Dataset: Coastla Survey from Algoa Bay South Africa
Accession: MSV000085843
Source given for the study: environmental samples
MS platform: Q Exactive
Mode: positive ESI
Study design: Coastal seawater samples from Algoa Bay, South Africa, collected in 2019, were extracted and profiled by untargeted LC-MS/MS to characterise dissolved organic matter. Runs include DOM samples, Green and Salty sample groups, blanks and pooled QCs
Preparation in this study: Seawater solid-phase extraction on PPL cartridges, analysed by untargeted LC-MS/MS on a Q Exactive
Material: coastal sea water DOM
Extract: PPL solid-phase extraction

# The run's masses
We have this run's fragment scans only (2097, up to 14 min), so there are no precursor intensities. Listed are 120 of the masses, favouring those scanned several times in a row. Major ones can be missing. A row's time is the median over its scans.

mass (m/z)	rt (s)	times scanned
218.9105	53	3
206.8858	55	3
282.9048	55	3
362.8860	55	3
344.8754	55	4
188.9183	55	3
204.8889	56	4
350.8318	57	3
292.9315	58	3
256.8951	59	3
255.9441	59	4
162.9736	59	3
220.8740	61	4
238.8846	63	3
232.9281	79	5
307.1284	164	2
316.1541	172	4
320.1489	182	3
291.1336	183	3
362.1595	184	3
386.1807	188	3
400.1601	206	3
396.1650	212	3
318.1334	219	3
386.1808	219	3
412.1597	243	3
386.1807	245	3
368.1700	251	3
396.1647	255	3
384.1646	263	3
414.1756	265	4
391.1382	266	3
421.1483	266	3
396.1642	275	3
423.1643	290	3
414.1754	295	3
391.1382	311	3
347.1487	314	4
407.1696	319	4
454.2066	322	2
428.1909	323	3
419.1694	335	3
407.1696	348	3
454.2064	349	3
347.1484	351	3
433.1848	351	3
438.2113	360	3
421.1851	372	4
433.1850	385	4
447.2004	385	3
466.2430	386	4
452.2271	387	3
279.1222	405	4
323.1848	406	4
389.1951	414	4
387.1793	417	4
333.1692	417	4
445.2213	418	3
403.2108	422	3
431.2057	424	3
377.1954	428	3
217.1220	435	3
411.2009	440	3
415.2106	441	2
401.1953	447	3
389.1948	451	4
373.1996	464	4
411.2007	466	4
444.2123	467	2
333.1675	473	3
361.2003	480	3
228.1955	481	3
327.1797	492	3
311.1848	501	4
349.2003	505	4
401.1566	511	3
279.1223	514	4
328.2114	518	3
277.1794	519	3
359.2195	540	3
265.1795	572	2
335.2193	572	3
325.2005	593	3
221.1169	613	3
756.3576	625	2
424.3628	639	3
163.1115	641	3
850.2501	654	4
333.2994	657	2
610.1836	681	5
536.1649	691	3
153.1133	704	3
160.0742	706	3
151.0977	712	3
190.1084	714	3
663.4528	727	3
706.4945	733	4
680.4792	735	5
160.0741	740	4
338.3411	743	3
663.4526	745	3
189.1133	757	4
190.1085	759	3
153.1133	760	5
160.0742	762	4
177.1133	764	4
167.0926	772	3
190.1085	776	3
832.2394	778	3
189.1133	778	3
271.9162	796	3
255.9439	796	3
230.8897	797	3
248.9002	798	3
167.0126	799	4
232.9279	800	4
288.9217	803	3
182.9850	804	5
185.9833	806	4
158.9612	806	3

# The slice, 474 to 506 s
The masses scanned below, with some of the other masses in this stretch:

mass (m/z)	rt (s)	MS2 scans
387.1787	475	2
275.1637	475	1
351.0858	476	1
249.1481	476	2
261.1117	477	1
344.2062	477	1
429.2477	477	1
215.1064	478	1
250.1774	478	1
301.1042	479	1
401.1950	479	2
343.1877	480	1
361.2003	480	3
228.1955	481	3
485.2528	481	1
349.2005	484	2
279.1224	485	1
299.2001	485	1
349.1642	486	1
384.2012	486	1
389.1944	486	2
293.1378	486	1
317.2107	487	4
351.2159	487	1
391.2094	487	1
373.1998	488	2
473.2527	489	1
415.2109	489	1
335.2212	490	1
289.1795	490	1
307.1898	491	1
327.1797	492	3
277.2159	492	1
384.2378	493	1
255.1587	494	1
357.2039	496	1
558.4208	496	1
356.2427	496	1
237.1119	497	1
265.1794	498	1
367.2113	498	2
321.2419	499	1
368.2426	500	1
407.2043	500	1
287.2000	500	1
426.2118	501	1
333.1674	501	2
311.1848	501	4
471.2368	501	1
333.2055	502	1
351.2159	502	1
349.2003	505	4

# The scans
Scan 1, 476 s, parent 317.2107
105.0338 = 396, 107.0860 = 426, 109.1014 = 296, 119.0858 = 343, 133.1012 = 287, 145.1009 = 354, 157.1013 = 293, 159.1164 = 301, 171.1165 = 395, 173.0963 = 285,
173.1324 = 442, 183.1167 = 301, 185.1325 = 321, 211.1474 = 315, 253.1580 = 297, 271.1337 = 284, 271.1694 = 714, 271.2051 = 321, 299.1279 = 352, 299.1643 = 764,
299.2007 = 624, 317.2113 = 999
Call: Ion formula C20H29O3+; adduct and structure open. (p = 0.99).
Assigned peaks: 105.0338 = C7H5O+; 107.0860 = C8H11+; 109.1014 = C8H13+; 119.0858 = C9H11+; 145.1009 = C11H13+; 157.1013 = C12H13+; 159.1164 = C12H15+; 171.1165 = C13H15+; 173.0963 = C12H13O+; 173.1324 = C13H17+; 183.1167 = C14H15+; 185.1325 = C14H17+; 271.1694 = C18H23O2+ (C2H6O lost); 271.2051 = C19H27O+ (CH2O2 lost); 299.2007 = C20H27O2+ (H2O lost); 317.2113 = precursor

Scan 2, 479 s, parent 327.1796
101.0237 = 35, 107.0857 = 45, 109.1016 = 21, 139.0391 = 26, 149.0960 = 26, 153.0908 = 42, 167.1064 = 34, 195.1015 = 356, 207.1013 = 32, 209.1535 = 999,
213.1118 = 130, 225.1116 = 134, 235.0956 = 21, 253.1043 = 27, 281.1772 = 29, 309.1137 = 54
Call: Ion C17H27O6+, likely [M+H]+ of C17H26O6; structure open. (p = 0.79).
Assigned peaks: 107.0857 = C8H11+; 153.0908 = C9H13O2+; 195.1015 = C11H15O3+; 209.1535 = C13H21O2+; 213.1118 = C11H17O4+; 225.1116 = C12H17O4+

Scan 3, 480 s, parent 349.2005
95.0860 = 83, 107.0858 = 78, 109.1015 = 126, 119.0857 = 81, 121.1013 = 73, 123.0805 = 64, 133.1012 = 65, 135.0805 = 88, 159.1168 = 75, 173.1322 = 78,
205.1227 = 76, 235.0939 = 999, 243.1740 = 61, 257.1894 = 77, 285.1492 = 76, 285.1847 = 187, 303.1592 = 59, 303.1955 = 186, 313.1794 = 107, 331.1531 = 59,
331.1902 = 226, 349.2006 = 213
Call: Ion C20H29O5+, likely [M+H]+ of C20H28O5; structure open.

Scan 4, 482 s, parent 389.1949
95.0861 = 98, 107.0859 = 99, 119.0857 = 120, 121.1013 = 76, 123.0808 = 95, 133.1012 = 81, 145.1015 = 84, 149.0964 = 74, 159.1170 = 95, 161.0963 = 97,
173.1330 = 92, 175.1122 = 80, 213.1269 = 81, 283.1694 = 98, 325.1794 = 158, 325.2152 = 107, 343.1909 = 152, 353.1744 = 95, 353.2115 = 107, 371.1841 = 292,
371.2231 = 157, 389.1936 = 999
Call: Mass differences fit 2 H2O to 353.1744, CH2O2 to 343.1909, CH2O2 + H2O to 325.1794. Low-mass fragments fit 173.1330 C13H17+, 159.1170 C12H15+, 149.0964 C10H13O+, 145.1015 C11H13+, 123.0808 C8H11O+, 121.1013 C9H13+, 119.0857 C9H11+, 107.0859 C8H11+, 95.0861 C7H11+.

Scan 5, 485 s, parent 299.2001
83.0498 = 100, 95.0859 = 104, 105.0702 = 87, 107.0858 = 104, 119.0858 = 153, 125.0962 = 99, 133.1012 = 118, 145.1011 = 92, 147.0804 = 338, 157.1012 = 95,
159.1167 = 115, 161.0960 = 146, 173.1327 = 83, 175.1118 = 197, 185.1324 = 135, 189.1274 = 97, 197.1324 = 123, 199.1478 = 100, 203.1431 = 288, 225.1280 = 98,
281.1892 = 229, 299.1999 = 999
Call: Ion formula C20H27O2+; adduct and structure open. (p = 1.00).
Assigned peaks: 83.0498 = C5H7O+; 95.0859 = C7H11+; 105.0702 = C8H9+; 107.0858 = C8H11+; 119.0858 = C9H11+; 125.0962 = C8H13O+; 145.1011 = C11H13+; 147.0804 = C10H11O+; 157.1012 = C12H13+; 159.1167 = C12H15+; 173.1327 = C13H17+; 175.1118 = C12H15O+; 185.1324 = C14H17+; 189.1274 = C13H17O+; 197.1324 = C15H17+; 199.1478 = C15H19+; 203.1431 = C14H19O+ (C6H8O lost); 225.1280 = C16H17O+ (C4H10O lost); 299.1999 = precursor

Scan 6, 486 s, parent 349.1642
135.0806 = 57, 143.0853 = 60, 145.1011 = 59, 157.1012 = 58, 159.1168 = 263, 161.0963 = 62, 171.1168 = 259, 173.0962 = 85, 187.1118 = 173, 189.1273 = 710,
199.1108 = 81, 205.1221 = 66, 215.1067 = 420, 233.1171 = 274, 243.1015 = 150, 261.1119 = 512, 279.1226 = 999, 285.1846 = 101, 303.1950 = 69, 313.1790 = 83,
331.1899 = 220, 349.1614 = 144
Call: Ion C19H25O6+, likely [M+H]+ of C19H24O6; structure open. (p = 0.85).
Assigned peaks: 143.0853 = C11H11+; 145.1011 = C11H13+; 157.1012 = C12H13+; 159.1168 = C12H15+; 171.1168 = C13H15+; 173.0962 = C12H13O+; 187.1118 = C13H15O+; 189.1273 = C13H17O+; 205.1221 = C13H17O2+; 215.1067 = C14H15O2+; 233.1171 = C14H17O3+; 243.1015 = C15H15O3+; 261.1119 = C15H17O4+ (C4H8O2 lost); 279.1226 = C15H19O5+ (C4H6O lost); 349.1614 = precursor

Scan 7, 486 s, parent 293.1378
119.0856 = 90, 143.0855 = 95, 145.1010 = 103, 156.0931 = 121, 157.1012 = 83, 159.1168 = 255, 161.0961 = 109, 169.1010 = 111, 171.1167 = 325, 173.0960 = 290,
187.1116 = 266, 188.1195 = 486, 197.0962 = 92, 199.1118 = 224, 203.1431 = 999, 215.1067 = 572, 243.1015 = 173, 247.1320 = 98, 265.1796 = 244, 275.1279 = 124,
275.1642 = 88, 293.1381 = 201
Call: Ion formula C16H21O5+; adduct and structure open. (p = 0.99).
Assigned peaks: 119.0856 = C9H11+; 143.0855 = C11H11+; 145.1010 = C11H13+; 156.0931 = C12H12+•; 157.1012 = C12H13+; 159.1168 = C12H15+; 169.1010 = C13H13+; 171.1167 = C13H15+; 173.0960 = C12H13O+; 187.1116 = C13H15O+; 188.1195 = C13H16O+•; 197.0962 = C14H13O+; 199.1118 = C14H15O+ (C2H6O4 lost); 203.1431 = C14H19O+ (C2H2O4 lost); 215.1067 = C14H15O2+ (C2H6O3 lost); 243.1015 = C15H15O3+; 275.1279 = C16H19O4+ (H2O lost); 293.1381 = precursor

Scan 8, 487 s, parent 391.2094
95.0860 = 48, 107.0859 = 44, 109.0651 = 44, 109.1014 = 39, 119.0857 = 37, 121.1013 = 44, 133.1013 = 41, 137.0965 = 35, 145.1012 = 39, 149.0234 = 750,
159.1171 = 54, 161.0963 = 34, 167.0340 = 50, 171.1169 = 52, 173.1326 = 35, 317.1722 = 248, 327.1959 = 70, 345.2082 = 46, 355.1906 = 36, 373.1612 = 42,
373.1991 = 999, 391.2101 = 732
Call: Tentative composition C20H32NaO6+. (p = 0.87).
Assigned peaks: 95.0860 = C7H11+; 107.0859 = C8H11+; 109.0651 = C7H9O+; 121.1013 = C9H13+; 149.0234 = C8H5O3+; 159.1171 = C12H15+; 167.0340 = C8H7O4+; 171.1169 = C13H15+; 317.1722 = C17H26NaO4+ (C3H6O2 lost); 373.1991 = C20H30NaO5+ (H2O lost); 391.2101 = precursor

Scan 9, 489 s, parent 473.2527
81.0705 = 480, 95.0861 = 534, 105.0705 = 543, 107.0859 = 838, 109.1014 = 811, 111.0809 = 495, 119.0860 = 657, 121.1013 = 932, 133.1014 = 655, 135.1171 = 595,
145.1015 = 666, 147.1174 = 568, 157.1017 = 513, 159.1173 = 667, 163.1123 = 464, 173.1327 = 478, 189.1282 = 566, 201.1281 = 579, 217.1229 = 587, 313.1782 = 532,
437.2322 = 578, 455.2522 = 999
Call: Tentative composition C27H37O7+. (p = 0.84).
Assigned peaks: 81.0705 = C6H9+; 95.0861 = C7H11+; 105.0705 = C8H9+; 107.0859 = C8H11+; 109.1014 = C8H13+; 111.0809 = C7H11O+; 119.0860 = C9H11+; 121.1013 = C9H13+; 135.1171 = C10H15+; 145.1015 = C11H13+; 147.1174 = C11H15+; 157.1017 = C12H13+; 159.1173 = C12H15+; 163.1123 = C11H15O+; 173.1327 = C13H17+; 189.1282 = C13H17O+; 201.1281 = C14H17O+; 217.1229 = C14H17O2+; 437.2322 = C27H33O5+ (2 H2O lost)

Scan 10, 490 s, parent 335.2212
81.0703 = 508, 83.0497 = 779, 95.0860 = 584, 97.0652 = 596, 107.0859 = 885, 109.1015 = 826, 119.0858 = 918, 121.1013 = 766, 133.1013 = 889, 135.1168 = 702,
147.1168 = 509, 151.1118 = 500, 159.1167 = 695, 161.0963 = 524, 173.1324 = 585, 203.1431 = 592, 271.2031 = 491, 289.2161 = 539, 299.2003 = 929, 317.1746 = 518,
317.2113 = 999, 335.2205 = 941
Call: Ion formula C20H31O4+; adduct and structure open. (p = 0.99).
Assigned peaks: 81.0703 = C6H9+; 83.0497 = C5H7O+; 95.0860 = C7H11+; 97.0652 = C6H9O+; 107.0859 = C8H11+; 109.1015 = C8H13+; 119.0858 = C9H11+; 121.1013 = C9H13+; 135.1168 = C10H15+; 147.1168 = C11H15+; 151.1118 = C10H15O+; 159.1167 = C12H15+; 173.1324 = C13H17+; 203.1431 = C14H19O+; 289.2161 = C19H29O2+ (CH2O2 lost); 299.2003 = C20H27O2+ (2 H2O lost); 317.2113 = C20H29O3+ (H2O lost); 335.2205 = precursor

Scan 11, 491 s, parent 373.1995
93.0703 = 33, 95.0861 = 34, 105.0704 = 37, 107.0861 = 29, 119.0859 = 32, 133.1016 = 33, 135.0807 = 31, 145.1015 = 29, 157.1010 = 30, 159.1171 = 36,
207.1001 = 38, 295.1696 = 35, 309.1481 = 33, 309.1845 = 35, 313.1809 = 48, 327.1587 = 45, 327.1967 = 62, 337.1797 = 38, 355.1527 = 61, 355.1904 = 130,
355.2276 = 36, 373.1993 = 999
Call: Mass differences fit H2O to 355.1904, 2 H2O to 337.1797, C2H6O to 327.1587, CH2O2 + H2O to 309.1845. Low-mass fragments fit 159.1171 C12H15+, 157.1010 C12H13+, 145.1015 C11H13+, 119.0859 C9H11+, 107.0861 C8H11+, 105.0704 C8H9+, 95.0861 C7H11+, 93.0703 C7H9+.

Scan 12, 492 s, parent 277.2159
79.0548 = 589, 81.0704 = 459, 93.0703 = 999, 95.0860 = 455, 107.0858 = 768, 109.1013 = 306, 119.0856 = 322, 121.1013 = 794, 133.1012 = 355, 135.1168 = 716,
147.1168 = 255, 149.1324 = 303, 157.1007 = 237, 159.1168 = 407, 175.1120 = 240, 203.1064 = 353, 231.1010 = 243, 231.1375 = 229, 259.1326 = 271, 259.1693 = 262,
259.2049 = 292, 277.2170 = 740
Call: Ion formula C18H29O2+; adduct and structure open. (p = 1.00).
Assigned peaks: 79.0548 = C6H7+; 81.0704 = C6H9+; 93.0703 = C7H9+; 95.0860 = C7H11+; 107.0858 = C8H11+; 109.1013 = C8H13+; 119.0856 = C9H11+; 121.1013 = C9H13+; 135.1168 = C10H15+; 147.1168 = C11H15+; 149.1324 = C11H17+; 159.1168 = C12H15+; 175.1120 = C12H15O+; 277.2170 = precursor

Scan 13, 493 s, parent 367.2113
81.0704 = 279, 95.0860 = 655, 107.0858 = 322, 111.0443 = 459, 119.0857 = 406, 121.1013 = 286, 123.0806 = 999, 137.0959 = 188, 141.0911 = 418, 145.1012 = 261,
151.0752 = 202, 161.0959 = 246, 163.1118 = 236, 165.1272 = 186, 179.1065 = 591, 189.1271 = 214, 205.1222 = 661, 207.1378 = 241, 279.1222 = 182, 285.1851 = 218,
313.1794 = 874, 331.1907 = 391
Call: Ion C20H31O6+, likely [M+H]+ of C20H30O6; structure open. (p = 0.81).
Assigned peaks: 81.0704 = C6H9+; 95.0860 = C7H11+; 107.0858 = C8H11+; 111.0443 = C6H7O2+; 119.0857 = C9H11+; 121.1013 = C9H13+; 123.0806 = C8H11O+; 137.0959 = C9H13O+; 141.0911 = C8H13O2+; 145.1012 = C11H13+; 151.0752 = C9H11O2+; 163.1118 = C11H15O+; 165.1272 = C11H17O+; 179.1065 = C11H15O2+; 189.1271 = C13H17O+; 205.1222 = C13H17O2+; 207.1378 = C13H19O2+; 285.1851 = C19H25O2+; 313.1794 = C20H25O3+ (3 H2O lost); 331.1907 = C20H27O4+ (2 H2O lost)

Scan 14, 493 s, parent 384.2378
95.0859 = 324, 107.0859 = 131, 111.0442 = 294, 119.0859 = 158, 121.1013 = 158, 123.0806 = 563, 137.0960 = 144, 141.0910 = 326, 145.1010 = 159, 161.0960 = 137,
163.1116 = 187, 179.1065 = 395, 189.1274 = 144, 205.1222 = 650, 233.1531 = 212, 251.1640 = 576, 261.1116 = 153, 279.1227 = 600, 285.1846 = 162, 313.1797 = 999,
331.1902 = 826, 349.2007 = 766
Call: Ion C20H34NO6+, likely [M+NH4]+ of C20H30O6; structure open. (p = 0.99).
Assigned peaks: 95.0859 = C7H11+; 107.0859 = C8H11+; 111.0442 = C6H7O2+; 119.0859 = C9H11+; 121.1013 = C9H13+; 123.0806 = C8H11O+; 137.0960 = C9H13O+; 141.0910 = C8H13O2+; 145.1010 = C11H13+; 163.1116 = C11H15O+; 179.1065 = C11H15O2+; 189.1274 = C13H17O+; 205.1222 = C13H17O2+; 233.1531 = C15H21O2+; 251.1640 = C15H23O3+; 285.1846 = C19H25O2+; 313.1797 = C20H25O3+; 331.1902 = C20H27O4+ (2 H2O + NH3 lost); 349.2007 = C20H29O5+ (H2O + NH3 lost)

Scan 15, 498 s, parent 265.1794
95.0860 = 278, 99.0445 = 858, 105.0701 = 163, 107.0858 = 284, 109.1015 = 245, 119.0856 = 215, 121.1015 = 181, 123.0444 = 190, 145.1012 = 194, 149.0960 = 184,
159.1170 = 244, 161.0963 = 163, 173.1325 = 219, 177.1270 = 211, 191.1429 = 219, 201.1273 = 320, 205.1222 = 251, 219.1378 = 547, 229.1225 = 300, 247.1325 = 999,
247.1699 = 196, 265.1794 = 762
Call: Ion formula C16H25O3+; adduct and structure open. (p = 1.00).
Assigned peaks: 95.0860 = C7H11+; 99.0445 = C5H7O2+; 105.0701 = C8H9+; 107.0858 = C8H11+; 109.1015 = C8H13+; 119.0856 = C9H11+; 121.1015 = C9H13+; 123.0444 = C7H7O2+; 145.1012 = C11H13+; 149.0960 = C10H13O+; 159.1170 = C12H15+; 173.1325 = C13H17+ (C3H8O3 lost); 177.1270 = C12H17O+ (C4H8O2 lost); 191.1429 = C13H19O+ (C3H6O2 lost); 201.1273 = C14H17O+; 205.1222 = C13H17O2+ (C3H8O lost); 219.1378 = C14H19O2+ (C2H6O lost); 247.1699 = C16H23O2+ (H2O lost); 265.1794 = precursor

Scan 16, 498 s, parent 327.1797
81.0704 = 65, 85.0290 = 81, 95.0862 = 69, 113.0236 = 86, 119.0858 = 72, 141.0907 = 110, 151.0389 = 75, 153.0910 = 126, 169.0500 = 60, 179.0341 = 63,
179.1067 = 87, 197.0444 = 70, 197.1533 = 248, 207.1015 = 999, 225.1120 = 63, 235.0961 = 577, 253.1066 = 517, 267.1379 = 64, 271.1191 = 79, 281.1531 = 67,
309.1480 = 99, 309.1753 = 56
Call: Ion C17H27O6+, likely [M+H]+ of C17H26O6; structure open. (p = 0.81).
Assigned peaks: 81.0704 = C6H9+; 85.0290 = C4H5O2+; 95.0862 = C7H11+; 113.0236 = C5H5O3+; 119.0858 = C9H11+; 141.0907 = C8H13O2+; 151.0389 = C8H7O3+; 153.0910 = C9H13O2+; 169.0500 = C8H9O4+; 179.0341 = C9H7O4+; 179.1067 = C11H15O2+; 197.0444 = C9H9O5+; 197.1533 = C12H21O2+; 207.1015 = C12H15O3+; 225.1120 = C12H17O4+; 253.1066 = C13H17O5+ (C4H10O lost); 271.1191 = C13H19O6+ (C4H8 lost)

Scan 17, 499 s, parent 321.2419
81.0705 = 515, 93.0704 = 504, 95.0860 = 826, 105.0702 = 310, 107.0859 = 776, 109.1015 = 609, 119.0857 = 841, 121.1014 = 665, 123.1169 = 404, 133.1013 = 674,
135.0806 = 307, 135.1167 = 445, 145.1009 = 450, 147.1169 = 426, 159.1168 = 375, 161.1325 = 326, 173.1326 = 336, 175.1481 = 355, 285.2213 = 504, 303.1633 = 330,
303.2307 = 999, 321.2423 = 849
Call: Ion formula C20H33O3+; adduct and structure open. (p = 1.00).
Assigned peaks: 81.0705 = C6H9+; 93.0704 = C7H9+; 95.0860 = C7H11+; 105.0702 = C8H9+; 107.0859 = C8H11+; 109.1015 = C8H13+; 119.0857 = C9H11+; 121.1014 = C9H13+; 123.1169 = C9H15+; 135.1167 = C10H15+; 145.1009 = C11H13+; 147.1169 = C11H15+; 159.1168 = C12H15+; 161.1325 = C12H17+; 173.1326 = C13H17+; 175.1481 = C13H19+; 285.2213 = C20H29O+ (2 H2O lost); 321.2423 = precursor

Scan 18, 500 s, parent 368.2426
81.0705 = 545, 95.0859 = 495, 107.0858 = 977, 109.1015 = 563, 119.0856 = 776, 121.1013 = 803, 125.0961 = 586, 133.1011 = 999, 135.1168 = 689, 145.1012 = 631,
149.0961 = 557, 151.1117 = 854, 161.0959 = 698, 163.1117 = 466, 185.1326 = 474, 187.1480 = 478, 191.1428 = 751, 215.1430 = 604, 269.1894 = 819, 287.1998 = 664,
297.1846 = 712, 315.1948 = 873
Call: Ion C20H34NO5+, likely [M+NH4]+ of C20H30O5; structure open. (p = 0.99).
Assigned peaks: 81.0705 = C6H9+; 95.0859 = C7H11+; 107.0858 = C8H11+; 109.1015 = C8H13+; 119.0856 = C9H11+; 121.1013 = C9H13+; 125.0961 = C8H13O+; 135.1168 = C10H15+; 145.1012 = C11H13+; 149.0961 = C10H13O+; 151.1117 = C10H15O+; 163.1117 = C11H15O+; 185.1326 = C14H17+; 187.1480 = C14H19+; 191.1428 = C13H19O+; 297.1846 = C20H25O2+

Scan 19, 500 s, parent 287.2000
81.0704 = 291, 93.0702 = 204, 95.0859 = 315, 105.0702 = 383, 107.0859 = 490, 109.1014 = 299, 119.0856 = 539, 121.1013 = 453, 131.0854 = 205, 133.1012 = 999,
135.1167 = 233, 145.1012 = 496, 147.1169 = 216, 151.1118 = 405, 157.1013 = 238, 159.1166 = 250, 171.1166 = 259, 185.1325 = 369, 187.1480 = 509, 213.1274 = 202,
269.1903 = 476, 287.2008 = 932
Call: Ion formula C19H27O2+; adduct and structure open. (p = 1.00).
Assigned peaks: 81.0704 = C6H9+; 93.0702 = C7H9+; 95.0859 = C7H11+; 105.0702 = C8H9+; 107.0859 = C8H11+; 109.1014 = C8H13+; 119.0856 = C9H11+; 121.1013 = C9H13+; 131.0854 = C10H11+; 135.1167 = C10H15+; 145.1012 = C11H13+; 147.1169 = C11H15+; 151.1118 = C10H15O+; 157.1013 = C12H13+; 159.1166 = C12H15+; 171.1166 = C13H15+; 185.1325 = C14H17+; 187.1480 = C14H19+; 213.1274 = C15H17O+ (C4H10O lost); 269.1903 = C19H25O+ (H2O lost); 287.2008 = precursor

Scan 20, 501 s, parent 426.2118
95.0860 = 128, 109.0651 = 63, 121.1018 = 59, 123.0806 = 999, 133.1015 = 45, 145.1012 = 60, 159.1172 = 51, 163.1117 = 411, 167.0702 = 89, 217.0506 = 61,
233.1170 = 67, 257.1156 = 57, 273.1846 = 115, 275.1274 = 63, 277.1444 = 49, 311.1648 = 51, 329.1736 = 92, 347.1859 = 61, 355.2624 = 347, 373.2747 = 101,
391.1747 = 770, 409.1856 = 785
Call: Ion C21H32NO8+, likely [M+NH4]+ of C21H28O8; structure open. (p = 0.98).
Assigned peaks: 95.0860 = C7H11+; 109.0651 = C7H9O+; 121.1018 = C9H13+; 123.0806 = C8H11O+; 145.1012 = C11H13+; 159.1172 = C12H15+; 163.1117 = C11H15O+; 167.0702 = C9H11O3+; 217.0506 = C12H9O4+; 233.1170 = C14H17O3+; 273.1846 = C18H25O2+; 275.1274 = C16H19O4+; 277.1444 = C16H21O4+; 311.1648 = C20H23O3+; 347.1859 = C20H27O5+ (CH5NO3 lost); 391.1747 = C21H27O7+ (H2O + NH3 lost); 409.1856 = C21H29O8+ (NH3 lost)

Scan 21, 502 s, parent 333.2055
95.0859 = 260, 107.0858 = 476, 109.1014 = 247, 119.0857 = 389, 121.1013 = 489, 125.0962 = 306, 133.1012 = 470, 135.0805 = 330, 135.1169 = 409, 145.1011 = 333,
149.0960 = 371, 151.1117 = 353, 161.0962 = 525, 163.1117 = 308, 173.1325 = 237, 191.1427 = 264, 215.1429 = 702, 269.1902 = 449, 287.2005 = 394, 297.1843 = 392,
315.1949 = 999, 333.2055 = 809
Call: Ion formula C20H29O4+; adduct and structure open. (p = 1.00).
Assigned peaks: 95.0859 = C7H11+; 107.0858 = C8H11+; 109.1014 = C8H13+; 119.0857 = C9H11+; 121.1013 = C9H13+; 125.0962 = C8H13O+; 135.1169 = C10H15+; 145.1011 = C11H13+; 149.0960 = C10H13O+; 151.1117 = C10H15O+; 163.1117 = C11H15O+; 173.1325 = C13H17+; 191.1427 = C13H19O+; 215.1429 = C15H19O+; 269.1902 = C19H25O+ (CH2O2 + H2O lost); 287.2005 = C19H27O2+ (CH2O2 lost); 333.2055 = precursor

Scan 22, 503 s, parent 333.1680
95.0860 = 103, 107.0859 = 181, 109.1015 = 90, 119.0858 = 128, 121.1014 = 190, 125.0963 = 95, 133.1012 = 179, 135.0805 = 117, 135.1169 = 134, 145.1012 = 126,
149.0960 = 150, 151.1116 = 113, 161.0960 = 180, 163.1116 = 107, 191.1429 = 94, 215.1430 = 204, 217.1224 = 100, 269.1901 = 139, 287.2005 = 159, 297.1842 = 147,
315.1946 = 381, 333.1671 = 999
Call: Low-mass fragments fit 163.1116 C11H15O+, 151.1116 C10H15O+, 149.0960 C10H13O+, 145.1012 C11H13+, 135.1169 C10H15+, 125.0963 C8H13O+, 121.1014 C9H13+, 119.0858 C9H11+, 109.1015 C8H13+, 107.0859 C8H11+, 95.0860 C7H11+.

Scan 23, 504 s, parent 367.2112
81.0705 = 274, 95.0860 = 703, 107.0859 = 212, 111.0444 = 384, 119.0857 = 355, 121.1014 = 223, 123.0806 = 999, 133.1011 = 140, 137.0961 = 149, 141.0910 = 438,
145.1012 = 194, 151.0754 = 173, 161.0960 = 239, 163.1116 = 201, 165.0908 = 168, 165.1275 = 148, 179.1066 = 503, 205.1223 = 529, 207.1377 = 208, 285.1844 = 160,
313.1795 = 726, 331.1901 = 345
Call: Ion C20H31O6+, likely [M+H]+ of C20H30O6; structure open. (p = 0.81).
Assigned peaks: 81.0705 = C6H9+; 95.0860 = C7H11+; 107.0859 = C8H11+; 111.0444 = C6H7O2+; 119.0857 = C9H11+; 121.1014 = C9H13+; 123.0806 = C8H11O+; 137.0961 = C9H13O+; 141.0910 = C8H13O2+; 145.1012 = C11H13+; 151.0754 = C9H11O2+; 163.1116 = C11H15O+; 165.0908 = C10H13O2+; 165.1275 = C11H17O+; 179.1066 = C11H15O2+; 205.1223 = C13H17O2+; 207.1377 = C13H19O2+; 285.1844 = C19H25O2+; 313.1795 = C20H25O3+ (3 H2O lost); 331.1901 = C20H27O4+ (2 H2O lost)

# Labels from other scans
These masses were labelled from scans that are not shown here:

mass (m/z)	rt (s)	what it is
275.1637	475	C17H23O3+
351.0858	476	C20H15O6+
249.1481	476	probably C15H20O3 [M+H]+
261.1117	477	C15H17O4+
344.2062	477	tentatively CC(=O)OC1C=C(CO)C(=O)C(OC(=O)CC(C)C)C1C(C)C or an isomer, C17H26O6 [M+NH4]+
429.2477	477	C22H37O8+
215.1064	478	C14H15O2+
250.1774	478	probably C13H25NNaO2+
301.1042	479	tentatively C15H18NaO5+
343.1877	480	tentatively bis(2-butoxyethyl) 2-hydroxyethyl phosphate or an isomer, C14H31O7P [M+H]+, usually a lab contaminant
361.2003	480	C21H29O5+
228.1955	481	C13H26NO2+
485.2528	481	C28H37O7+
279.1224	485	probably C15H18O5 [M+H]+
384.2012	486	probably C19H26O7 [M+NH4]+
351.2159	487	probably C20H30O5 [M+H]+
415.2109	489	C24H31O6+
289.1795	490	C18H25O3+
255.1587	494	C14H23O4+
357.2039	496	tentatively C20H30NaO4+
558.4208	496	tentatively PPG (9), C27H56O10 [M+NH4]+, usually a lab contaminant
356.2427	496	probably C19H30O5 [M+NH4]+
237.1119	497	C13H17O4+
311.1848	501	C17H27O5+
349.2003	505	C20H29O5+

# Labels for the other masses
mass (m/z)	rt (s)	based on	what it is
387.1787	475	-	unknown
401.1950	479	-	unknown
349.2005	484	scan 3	probably C20H28O5 [M+H]+
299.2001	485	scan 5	C20H27O2+
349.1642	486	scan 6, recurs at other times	probably C19H24O6 [M+H]+ (perhaps background, or a peak's tail)
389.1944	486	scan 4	unknown
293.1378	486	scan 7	C16H21O5+
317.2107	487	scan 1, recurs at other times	C20H29O3+ (perhaps background, or a peak's tail)
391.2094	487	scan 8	tentatively C20H32NaO6+
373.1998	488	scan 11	unknown
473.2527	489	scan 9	tentatively C27H37O7+
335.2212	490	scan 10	C20H31O4+
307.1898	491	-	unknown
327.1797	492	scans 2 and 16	probably C17H26O6 [M+H]+
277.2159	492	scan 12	C18H29O2+
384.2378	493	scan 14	probably C20H30O6 [M+NH4]+
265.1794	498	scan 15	C16H25O3+
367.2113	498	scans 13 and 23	probably C20H30O6 [M+H]+
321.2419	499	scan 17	C20H33O3+
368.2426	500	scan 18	probably C20H30O5 [M+NH4]+
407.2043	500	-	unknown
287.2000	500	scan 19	C19H27O2+
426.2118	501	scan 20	probably C21H28O8 [M+NH4]+
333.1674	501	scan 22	unknown
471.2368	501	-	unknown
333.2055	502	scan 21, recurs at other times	C20H29O4+ (perhaps background, or a peak's tail)
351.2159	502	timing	probably [M+H]+ of the molecule that gives 368.2426 (C20H30O5)

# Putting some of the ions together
- At 500 s, 2 masses probably come from one molecule, C20H30O5: 368.2426 [M+NH4]+ and 351.2159 [M+H]+.